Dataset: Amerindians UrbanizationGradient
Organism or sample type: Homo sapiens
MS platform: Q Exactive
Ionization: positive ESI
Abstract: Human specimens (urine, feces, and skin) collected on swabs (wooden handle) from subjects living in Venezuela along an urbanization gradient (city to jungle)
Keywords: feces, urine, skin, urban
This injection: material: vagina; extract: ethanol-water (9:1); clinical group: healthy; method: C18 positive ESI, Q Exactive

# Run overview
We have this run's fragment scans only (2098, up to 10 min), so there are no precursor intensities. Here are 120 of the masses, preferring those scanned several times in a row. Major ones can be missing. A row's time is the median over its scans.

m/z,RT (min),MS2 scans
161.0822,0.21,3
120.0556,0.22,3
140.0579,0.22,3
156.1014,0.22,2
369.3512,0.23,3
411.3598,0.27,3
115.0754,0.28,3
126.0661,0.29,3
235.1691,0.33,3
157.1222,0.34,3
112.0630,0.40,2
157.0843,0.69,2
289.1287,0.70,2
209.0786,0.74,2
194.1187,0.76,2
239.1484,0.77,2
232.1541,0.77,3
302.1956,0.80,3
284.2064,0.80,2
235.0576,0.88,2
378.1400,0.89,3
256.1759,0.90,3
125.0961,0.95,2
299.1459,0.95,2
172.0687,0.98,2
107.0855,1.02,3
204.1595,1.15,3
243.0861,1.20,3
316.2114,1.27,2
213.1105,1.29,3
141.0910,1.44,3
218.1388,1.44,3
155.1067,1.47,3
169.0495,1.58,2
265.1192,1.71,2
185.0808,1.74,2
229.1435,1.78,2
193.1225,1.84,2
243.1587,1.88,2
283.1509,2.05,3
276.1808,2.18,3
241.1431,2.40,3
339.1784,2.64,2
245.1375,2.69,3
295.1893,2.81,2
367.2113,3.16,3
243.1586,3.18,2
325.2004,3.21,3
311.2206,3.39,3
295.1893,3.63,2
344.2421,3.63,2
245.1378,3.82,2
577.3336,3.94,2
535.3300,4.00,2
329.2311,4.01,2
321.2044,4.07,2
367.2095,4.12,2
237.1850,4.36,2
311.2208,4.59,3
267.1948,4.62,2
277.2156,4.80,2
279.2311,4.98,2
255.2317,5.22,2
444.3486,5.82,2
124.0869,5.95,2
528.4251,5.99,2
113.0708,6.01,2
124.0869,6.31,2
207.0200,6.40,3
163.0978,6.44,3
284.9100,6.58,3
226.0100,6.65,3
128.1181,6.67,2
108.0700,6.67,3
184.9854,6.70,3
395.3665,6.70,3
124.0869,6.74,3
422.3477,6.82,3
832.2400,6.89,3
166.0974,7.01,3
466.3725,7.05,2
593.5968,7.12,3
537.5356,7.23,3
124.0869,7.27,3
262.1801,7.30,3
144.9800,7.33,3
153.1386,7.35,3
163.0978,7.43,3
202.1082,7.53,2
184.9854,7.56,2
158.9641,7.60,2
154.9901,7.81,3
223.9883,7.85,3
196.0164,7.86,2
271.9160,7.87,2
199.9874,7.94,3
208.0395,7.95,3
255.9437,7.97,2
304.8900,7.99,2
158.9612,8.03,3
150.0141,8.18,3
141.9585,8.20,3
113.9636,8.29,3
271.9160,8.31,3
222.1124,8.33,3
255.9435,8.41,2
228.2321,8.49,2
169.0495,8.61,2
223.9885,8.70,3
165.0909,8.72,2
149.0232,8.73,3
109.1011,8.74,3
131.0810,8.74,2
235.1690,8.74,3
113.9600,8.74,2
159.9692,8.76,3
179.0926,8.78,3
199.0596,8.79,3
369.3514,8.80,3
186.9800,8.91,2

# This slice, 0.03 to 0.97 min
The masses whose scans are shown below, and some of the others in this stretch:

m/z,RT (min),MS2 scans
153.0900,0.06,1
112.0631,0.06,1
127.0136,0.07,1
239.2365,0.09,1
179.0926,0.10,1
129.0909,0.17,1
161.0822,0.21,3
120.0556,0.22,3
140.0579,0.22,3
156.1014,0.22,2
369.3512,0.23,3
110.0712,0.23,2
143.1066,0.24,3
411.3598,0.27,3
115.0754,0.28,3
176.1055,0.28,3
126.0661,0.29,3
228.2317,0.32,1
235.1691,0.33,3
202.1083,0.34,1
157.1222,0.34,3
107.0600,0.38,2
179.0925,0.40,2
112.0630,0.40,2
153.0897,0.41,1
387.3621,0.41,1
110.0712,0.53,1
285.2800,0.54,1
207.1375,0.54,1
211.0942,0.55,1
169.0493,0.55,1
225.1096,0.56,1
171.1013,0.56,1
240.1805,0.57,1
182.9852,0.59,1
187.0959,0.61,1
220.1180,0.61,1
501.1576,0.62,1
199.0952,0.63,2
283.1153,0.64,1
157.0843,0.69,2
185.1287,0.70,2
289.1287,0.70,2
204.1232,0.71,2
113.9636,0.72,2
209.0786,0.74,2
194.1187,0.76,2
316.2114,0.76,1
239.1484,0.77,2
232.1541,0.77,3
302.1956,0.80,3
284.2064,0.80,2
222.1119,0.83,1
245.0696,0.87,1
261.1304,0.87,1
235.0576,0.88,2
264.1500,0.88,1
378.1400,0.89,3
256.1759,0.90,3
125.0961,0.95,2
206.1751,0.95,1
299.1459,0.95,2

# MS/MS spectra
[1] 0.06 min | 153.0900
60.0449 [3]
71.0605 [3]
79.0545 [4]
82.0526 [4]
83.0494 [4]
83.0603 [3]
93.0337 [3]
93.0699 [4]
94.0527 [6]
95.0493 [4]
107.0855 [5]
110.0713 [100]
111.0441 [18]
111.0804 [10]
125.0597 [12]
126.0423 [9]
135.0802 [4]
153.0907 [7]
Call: Likely formula C9H12O2 ([M+H]+, ion C9H13O2+).

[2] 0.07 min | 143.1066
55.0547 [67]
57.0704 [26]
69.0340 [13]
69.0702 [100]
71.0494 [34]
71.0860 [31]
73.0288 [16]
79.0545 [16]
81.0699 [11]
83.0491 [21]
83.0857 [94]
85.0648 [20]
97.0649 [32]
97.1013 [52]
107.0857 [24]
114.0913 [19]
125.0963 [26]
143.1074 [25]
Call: Likely formula C8H14O2 ([M+H]+, ion C8H15O2+). Confidence 0.81.
Fragment ions:
  143.1074: C8H15O2+ (precursor)
  107.0857: C8H11+ (2 H2O lost)
  97.1013: C7H13+ (CH2O2 lost)
  97.0649: C6H9O+ (C2H6O lost)
  85.0648: C5H9O+ (C3H6O lost)
  83.0857: C6H11+ (C2H4O2 lost)
  83.0491: C5H7O+ (C3H8O lost)
  81.0699: C6H9+ (C2H6O2 lost)
  79.0545: C6H7+
  73.0288: C3H5O2+ (C5H10 lost)
  71.0860: C5H11+ (C3H4O2 lost)
  71.0494: C4H7O+ (C4H8O lost)
  69.0702: C5H9+ (C3H6O2 lost)
  69.0340: C4H5O+ (C4H10O lost)
  57.0704: C4H9+ (C4H6O2 lost)
  55.0547: C4H7+ (C4H8O2 lost)
Ranked candidates for C8H14O2 [M+H]+:
  10% CCCC1CCCC(=O)O1
  90% none of these

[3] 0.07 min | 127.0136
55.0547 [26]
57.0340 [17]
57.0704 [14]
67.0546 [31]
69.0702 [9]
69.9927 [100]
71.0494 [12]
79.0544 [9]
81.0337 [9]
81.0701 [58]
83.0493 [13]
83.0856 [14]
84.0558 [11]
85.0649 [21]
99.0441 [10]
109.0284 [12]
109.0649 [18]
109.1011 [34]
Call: Formula: undetermined. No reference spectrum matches.

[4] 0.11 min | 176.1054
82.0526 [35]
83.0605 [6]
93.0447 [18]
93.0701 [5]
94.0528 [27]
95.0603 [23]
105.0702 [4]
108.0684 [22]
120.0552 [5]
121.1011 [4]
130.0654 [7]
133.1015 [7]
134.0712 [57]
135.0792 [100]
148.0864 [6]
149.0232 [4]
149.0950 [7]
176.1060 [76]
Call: By mass alone: 148.0864 C8H10N3+, 134.0712 C7H8N3+, 130.0654 C9H8N+. Formula: undetermined. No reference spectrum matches.

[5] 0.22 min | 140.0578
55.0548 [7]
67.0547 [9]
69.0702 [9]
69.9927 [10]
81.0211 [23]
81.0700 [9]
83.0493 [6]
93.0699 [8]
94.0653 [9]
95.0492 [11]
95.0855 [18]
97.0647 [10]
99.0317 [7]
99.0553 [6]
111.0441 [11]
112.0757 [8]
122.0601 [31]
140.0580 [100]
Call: By mass alone: 99.0553 C4H7N2O+, 94.0653 C6H8N+, 83.0493 C5H7O+, 67.0547 C5H7+. Formula: undetermined. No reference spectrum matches.

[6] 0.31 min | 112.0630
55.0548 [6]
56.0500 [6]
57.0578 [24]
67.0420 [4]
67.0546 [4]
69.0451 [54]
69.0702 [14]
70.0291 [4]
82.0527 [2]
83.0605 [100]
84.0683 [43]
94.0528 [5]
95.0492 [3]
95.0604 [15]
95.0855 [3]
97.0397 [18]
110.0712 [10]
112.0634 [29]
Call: Losses from the precursor: CO to 84.0683. By mass alone: 97.0397 C4H5N2O+, 95.0604 C5H7N2+, 83.0605 C4H7N2+, 69.0451 C3H5N2+, 56.0500 C3H6N+, 55.0548 C4H7+. Formula: undetermined. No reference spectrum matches.

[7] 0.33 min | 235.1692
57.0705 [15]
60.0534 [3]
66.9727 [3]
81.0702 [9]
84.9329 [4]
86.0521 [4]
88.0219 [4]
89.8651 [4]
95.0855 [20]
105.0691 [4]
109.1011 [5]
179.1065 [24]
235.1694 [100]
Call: [M+H]+ of C15H22O2; probably 3,5-Ditert-butyl-4-hydroxybenzaldehyde, CC(C)(C)c1cc(C=O)cc(C(C)(C)C)c1O or a near isomer. Confidence 0.80.
Fragment ions:
  235.1694: C15H23O2+ (precursor)
  179.1065: C11H15O2+ (C4H8 lost)
  109.1011: C8H13+
  105.0691: C8H9+
  95.0855: C7H11+
  81.0702: C6H9+
  57.0705: C4H9+
Ranked candidates for C15H22O2 [M+H]+:
  49% 3,5-Ditert-butyl-4-hydroxybenzaldehyde, CC(C)(C)c1cc(C=O)cc(C(C)(C)C)c1O
  9% 3,5-Di-tert-butylsalicylaldehyde, CC(C)(C)c1cc(C=O)c(O)c(C(C)(C)C)c1
  42% none of these

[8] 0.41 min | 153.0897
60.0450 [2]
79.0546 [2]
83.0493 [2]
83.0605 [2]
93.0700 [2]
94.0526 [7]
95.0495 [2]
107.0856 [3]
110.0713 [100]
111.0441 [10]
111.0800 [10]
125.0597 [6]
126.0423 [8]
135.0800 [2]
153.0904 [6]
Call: Likely formula C9H12O2 ([M+H]+, ion C9H13O2+).

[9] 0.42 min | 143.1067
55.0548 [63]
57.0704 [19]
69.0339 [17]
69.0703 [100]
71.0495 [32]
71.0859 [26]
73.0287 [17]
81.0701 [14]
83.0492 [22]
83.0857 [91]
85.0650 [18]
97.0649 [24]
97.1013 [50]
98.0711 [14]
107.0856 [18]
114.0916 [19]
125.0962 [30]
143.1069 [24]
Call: Likely formula C8H14O2 ([M+H]+, ion C8H15O2+). Confidence 0.81.
Fragment ions:
  143.1069: C8H15O2+ (precursor)
  107.0856: C8H11+ (2 H2O lost)
  97.1013: C7H13+ (CH2O2 lost)
  97.0649: C6H9O+ (C2H6O lost)
  85.0650: C5H9O+ (C3H6O lost)
  83.0857: C6H11+ (C2H4O2 lost)
  83.0492: C5H7O+ (C3H8O lost)
  81.0701: C6H9+ (C2H6O2 lost)
  73.0287: C3H5O2+ (C5H10 lost)
  71.0859: C5H11+ (C3H4O2 lost)
  71.0495: C4H7O+ (C4H8O lost)
  69.0703: C5H9+ (C3H6O2 lost)
  69.0339: C4H5O+ (C4H10O lost)
  57.0704: C4H9+ (C4H6O2 lost)
  55.0548: C4H7+ (C4H8O2 lost)
Ranked candidates for C8H14O2 [M+H]+:
  10% CCCC1CCCC(=O)O1
  90% none of these

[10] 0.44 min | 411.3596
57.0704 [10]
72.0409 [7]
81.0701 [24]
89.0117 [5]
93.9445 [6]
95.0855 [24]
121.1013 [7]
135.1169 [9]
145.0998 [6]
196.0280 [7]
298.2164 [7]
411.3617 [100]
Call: Best ion formula, uncertain: C29H47O+. A better scan would help confirm this. Confidence 0.79.
Fragment ions:
  411.3617: C29H47O+ (precursor)
  135.1169: C10H15+
  95.0855: C7H11+
  81.0701: C6H9+
  57.0704: C4H9+

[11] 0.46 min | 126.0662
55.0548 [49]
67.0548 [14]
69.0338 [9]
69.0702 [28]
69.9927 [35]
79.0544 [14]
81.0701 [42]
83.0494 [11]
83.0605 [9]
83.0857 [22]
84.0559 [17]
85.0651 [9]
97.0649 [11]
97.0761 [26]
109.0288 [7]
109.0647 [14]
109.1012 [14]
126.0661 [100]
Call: The ion is C5H8N3O+. A better scan would help confirm this.

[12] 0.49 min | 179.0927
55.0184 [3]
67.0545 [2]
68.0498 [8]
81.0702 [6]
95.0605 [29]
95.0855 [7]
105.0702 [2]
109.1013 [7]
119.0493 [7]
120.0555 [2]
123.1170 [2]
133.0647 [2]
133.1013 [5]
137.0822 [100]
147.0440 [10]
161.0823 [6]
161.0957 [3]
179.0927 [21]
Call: Likely formula C8H10N4O ([M+H]+, ion C8H11N4O+). Confidence 0.87.
Fragment ions:
  179.0927: C8H11N4O+ (precursor)
  161.0823: C8H9N4+ (H2O lost)
  137.0822: C6H9N4+ (C2H2O lost)
  95.0605: C5H7N2+ (C3H4N2O lost)
  81.0702: C6H9+ (C2H2N4O lost)
  68.0498: C4H6N+

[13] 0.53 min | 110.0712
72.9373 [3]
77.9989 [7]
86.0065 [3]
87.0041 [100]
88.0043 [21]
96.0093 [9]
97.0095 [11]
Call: The ion is C5H8N3+. A better scan would help confirm this. Much of the strong signal is not assigned to this ion.

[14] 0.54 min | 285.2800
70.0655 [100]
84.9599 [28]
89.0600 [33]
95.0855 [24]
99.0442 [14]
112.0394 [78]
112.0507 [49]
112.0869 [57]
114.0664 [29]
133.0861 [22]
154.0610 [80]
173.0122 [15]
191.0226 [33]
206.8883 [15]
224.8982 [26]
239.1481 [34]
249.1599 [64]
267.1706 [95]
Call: By mass alone: 89.0600 C4H9O2+, 70.0655 C4H8N+. Often a marker: 89.0600 (polyethylene glycol unit), 70.0655 (proline immonium); isomers are possible. Formula: undetermined. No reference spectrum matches.

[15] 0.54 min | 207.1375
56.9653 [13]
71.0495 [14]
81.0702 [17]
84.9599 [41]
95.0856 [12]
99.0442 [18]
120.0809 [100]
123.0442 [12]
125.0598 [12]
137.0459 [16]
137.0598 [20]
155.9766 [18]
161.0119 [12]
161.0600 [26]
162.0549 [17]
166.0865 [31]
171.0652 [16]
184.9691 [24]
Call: By mass alone: 99.0442 C5H7O2+, 95.0856 C7H11+, 81.0702 C6H9+, 71.0495 C4H7O+. Formula: undetermined. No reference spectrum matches.

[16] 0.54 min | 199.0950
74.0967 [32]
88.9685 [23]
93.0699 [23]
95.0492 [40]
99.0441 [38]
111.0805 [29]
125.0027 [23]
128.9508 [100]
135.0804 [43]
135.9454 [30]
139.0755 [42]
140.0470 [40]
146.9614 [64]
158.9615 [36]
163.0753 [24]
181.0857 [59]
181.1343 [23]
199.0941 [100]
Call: Losses from the precursor: H2O to 181.0857. By mass alone: 93.0699 C7H9+. Formula: undetermined. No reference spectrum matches.

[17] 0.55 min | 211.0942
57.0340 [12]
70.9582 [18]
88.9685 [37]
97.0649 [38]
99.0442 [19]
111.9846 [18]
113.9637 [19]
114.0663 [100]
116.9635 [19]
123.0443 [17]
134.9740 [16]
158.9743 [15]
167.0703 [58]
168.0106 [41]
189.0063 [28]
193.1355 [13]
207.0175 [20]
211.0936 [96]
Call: Best ion formula, uncertain: C9H16NaO4+. Another ion of the same compound would help confirm this.

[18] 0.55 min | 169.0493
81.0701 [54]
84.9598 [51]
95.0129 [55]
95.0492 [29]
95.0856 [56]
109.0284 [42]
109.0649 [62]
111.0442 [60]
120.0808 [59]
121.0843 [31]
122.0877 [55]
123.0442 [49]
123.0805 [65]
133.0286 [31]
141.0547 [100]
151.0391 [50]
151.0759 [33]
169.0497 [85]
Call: Losses from the precursor: H2O to 151.0391, CO to 141.0547, CH2O2 to 123.0442, C2H4O2 to 109.0284. By mass alone: 123.0442 C7H7O2+, 95.0129 C5H3O2+, 81.0701 C6H9+. Formula: undetermined. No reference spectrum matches.

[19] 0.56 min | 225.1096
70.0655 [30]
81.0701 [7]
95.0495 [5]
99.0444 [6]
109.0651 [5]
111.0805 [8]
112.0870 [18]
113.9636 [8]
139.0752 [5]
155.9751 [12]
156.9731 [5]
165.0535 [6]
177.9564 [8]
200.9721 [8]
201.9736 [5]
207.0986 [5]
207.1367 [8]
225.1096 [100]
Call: Losses from the precursor: H2O to 207.0986. By mass alone: 99.0444 C5H7O2+, 81.0701 C6H9+, 70.0655 C4H8N+. Often a marker: 70.0655 (proline immonium); isomers are possible. Formula: undetermined. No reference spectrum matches.

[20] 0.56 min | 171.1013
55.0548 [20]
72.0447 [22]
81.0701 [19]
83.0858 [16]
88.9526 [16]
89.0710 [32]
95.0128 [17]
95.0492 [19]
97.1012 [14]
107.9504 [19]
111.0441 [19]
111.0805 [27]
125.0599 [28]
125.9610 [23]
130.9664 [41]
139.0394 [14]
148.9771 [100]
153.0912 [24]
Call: Likely formula C9H14O3 ([M+H]+, ion C9H15O3+).

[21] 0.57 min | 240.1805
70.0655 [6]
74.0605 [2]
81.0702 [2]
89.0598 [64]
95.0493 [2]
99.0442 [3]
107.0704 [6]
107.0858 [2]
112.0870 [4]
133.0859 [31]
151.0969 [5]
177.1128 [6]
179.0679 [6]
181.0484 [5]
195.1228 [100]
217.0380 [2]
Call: [M+NH4]+ of C10H22O5, probably 3,6,9,12-Tetraoxatetradecan-1-ol, CCOCCOCCOCCOCCO. Confidence 0.72. Likely class: Organooxygen compounds.
Fragment ions:
  195.1228: C8H19O5+ (C2H7N lost)
  177.1128: C8H17O4+
  151.0969: C6H15O4+ (*OCCOCCOCCO)
  107.0704: C4H11O3+ (*OCCOCCO)
  89.0598: C4H9O2+
Ranked candidates for C10H22O5 [M+NH4]+:
  72% 3,6,9,12-Tetraoxatetradecan-1-ol, CCOCCOCCOCCOCCO
  28% none of these

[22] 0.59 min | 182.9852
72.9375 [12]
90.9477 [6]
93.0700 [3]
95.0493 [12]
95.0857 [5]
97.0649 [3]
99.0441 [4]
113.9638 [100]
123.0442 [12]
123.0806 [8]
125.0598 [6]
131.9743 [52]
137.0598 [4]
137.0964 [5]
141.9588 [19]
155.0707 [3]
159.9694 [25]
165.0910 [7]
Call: Probably not a sample metabolite as such: iron adduct ion, FeC5H7N2O2+. A better scan would help confirm this. Confidence 0.92.

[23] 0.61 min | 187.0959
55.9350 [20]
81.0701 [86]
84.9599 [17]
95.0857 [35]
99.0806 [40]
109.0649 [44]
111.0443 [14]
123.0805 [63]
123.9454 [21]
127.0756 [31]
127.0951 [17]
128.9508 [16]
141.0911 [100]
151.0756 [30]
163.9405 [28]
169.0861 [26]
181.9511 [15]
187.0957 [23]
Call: Losses from the precursor: H2O to 169.0861, 2 H2O to 151.0756, CH2O2 to 141.0911, C2H4O2 to 127.0756. By mass alone: 127.0756 C7H11O2+, 111.0443 C6H7O2+, 95.0857 C7H11+, 81.0701 C6H9+. Formula: undetermined. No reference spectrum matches.

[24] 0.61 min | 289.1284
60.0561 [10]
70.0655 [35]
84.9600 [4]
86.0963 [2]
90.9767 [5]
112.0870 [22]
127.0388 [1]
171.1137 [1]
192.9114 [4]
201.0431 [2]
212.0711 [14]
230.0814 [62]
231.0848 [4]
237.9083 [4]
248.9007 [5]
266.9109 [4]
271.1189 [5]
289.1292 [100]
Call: Ranked ion formulas (unconfirmed): C14H17N4O3+ 0.59. If right, neutral C14H16N4O3, [M+H]+. Assuming C14H17N4O3+: peaks explained: 271.1189 C14H15N4O2+, 230.0814 C13H12NO3+, 212.0711 C13H10NO2+, 112.0870 C5H10N3+, 70.0655 C4H8N+. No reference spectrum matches.

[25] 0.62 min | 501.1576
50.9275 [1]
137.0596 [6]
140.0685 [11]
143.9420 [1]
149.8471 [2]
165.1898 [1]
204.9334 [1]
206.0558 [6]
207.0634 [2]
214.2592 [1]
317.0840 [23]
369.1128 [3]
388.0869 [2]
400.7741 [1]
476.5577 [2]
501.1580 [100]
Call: Tentatively Kelampayoside A, COc1cc(OC2OC(COC3OCC(O)(CO)C3O)C(O)C(O)C2O)cc(OC)c1OC or a related isomer (C20H30O13, [M+Na]+). A better scan would help confirm this. Confidence 0.62.
Fragment ions:
  501.1580: C20H30NaO13+ (precursor)
  317.0840: C11H18NaO9+
  207.0634: C9H12NaO4+
  206.0558: C9H11NaO4+•
  137.0596: C8H9O2+
Ranked candidates for C20H30O13 [M+Na]+:
  13% Kelampayoside A, COc1cc(OC2OC(COC3OCC(O)(CO)C3O)C(O)C(O)C2O)cc(OC)c1OC
  4% COc1cc(OC2OC(COC3OCC(O)C(O)C3O)C(O)C(O)C2O)cc(OC)c1OC
  83% none of these

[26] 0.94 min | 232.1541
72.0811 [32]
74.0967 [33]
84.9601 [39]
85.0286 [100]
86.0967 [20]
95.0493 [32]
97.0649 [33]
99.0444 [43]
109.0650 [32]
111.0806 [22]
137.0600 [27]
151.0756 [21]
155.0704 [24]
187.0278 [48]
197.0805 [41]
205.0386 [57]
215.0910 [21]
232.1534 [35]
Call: Best ion formula, uncertain: C11H22NO4+. Confidence 0.86.
Fragment ions:
  232.1534: C11H22NO4+ (precursor)
  155.0704: C8H11O3+
  151.0756: C9H11O2+
  137.0600: C8H9O2+
  111.0806: C7H11O+
  109.0650: C7H9O+
  99.0444: C5H7O2+
  97.0649: C6H9O+
  95.0493: C6H7O+
  86.0967: C5H12N+
  85.0286: C4H5O2+
  74.0967: C4H12N+
  72.0811: C4H10N+

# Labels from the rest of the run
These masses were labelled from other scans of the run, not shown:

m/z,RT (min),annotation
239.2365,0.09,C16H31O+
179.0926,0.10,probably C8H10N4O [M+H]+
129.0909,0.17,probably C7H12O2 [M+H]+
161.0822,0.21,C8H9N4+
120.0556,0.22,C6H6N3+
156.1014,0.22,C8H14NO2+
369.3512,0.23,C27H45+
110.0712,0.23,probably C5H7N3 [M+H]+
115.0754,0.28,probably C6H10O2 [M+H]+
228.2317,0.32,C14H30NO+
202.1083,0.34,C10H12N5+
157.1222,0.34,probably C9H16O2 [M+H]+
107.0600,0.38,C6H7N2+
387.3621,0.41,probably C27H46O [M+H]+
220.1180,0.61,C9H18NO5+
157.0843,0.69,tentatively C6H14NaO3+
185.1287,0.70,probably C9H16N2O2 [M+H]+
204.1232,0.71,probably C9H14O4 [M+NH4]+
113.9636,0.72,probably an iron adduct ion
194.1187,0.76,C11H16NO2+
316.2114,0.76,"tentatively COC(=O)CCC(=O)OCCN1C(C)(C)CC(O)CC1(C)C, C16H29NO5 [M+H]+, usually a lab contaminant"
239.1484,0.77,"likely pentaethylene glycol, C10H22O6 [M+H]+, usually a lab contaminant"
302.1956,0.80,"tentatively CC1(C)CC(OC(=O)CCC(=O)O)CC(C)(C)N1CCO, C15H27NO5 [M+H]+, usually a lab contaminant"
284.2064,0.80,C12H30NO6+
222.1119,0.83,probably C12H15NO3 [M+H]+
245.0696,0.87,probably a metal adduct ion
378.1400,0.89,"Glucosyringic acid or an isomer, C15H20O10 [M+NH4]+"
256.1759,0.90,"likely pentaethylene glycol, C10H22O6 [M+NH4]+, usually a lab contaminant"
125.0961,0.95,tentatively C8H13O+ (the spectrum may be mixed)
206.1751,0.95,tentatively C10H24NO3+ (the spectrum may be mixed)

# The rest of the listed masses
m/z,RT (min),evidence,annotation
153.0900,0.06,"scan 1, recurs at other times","probably C9H12O2 [M+H]+ (perhaps background, or a peak's tail)"
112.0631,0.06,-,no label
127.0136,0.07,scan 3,no label
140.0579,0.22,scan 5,no label
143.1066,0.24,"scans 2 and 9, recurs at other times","probably C8H14O2 [M+H]+ (perhaps background, or a peak's tail)"
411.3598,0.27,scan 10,tentatively C29H47O+
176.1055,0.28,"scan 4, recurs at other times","no label (perhaps background, or a peak's tail)"
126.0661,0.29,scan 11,probably C5H8N3O+
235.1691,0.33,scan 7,"likely 3,5-Ditert-butyl-4-hydroxybenzaldehyde or an isomer, C15H22O2 [M+H]+, usually a lab contaminant"
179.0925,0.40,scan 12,probably C8H10N4O [M+H]+
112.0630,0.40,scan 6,no label
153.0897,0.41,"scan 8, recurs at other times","probably C9H12O2 [M+H]+ (perhaps background, or a peak's tail)"
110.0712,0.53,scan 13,probably C5H8N3+ (the spectrum may be mixed)
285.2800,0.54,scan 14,no label
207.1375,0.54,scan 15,no label
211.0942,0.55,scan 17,tentatively C9H16NaO4+
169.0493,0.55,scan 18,no label
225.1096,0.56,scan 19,no label
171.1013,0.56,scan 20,probably C9H14O3 [M+H]+
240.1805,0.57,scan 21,"likely 3,6,9,12-Tetraoxatetradecan-1-ol, C10H22O5 [M+NH4]+, usually a lab contaminant"
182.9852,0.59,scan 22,probably an iron adduct ion
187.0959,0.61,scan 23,no label
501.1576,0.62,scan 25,"tentatively Kelampayoside A or an isomer, C20H30O13 [M+Na]+"
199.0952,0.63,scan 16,no label
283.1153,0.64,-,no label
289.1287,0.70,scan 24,no label
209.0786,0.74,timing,probably [M+Na]+ of the molecule that gives 204.1232 (C9H14O4)
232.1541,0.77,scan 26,tentatively C11H22NO4+
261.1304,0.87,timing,"probably [M+Na]+ of the molecule that gives 256.1759 (likely pentaethylene glycol), usually a lab contaminant"
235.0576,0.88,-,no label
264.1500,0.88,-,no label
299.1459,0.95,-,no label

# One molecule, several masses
- At 0.71 min, 2 masses probably come from one molecule, C9H14O4: 204.1232 [M+NH4]+ and 209.0786 [M+Na]+.
- At 0.90 min, 2 masses probably come from one molecule, likely pentaethylene glycol (C10H22O6), usually a lab contaminant: 256.1759 [M+NH4]+ and 261.1304 [M+Na]+.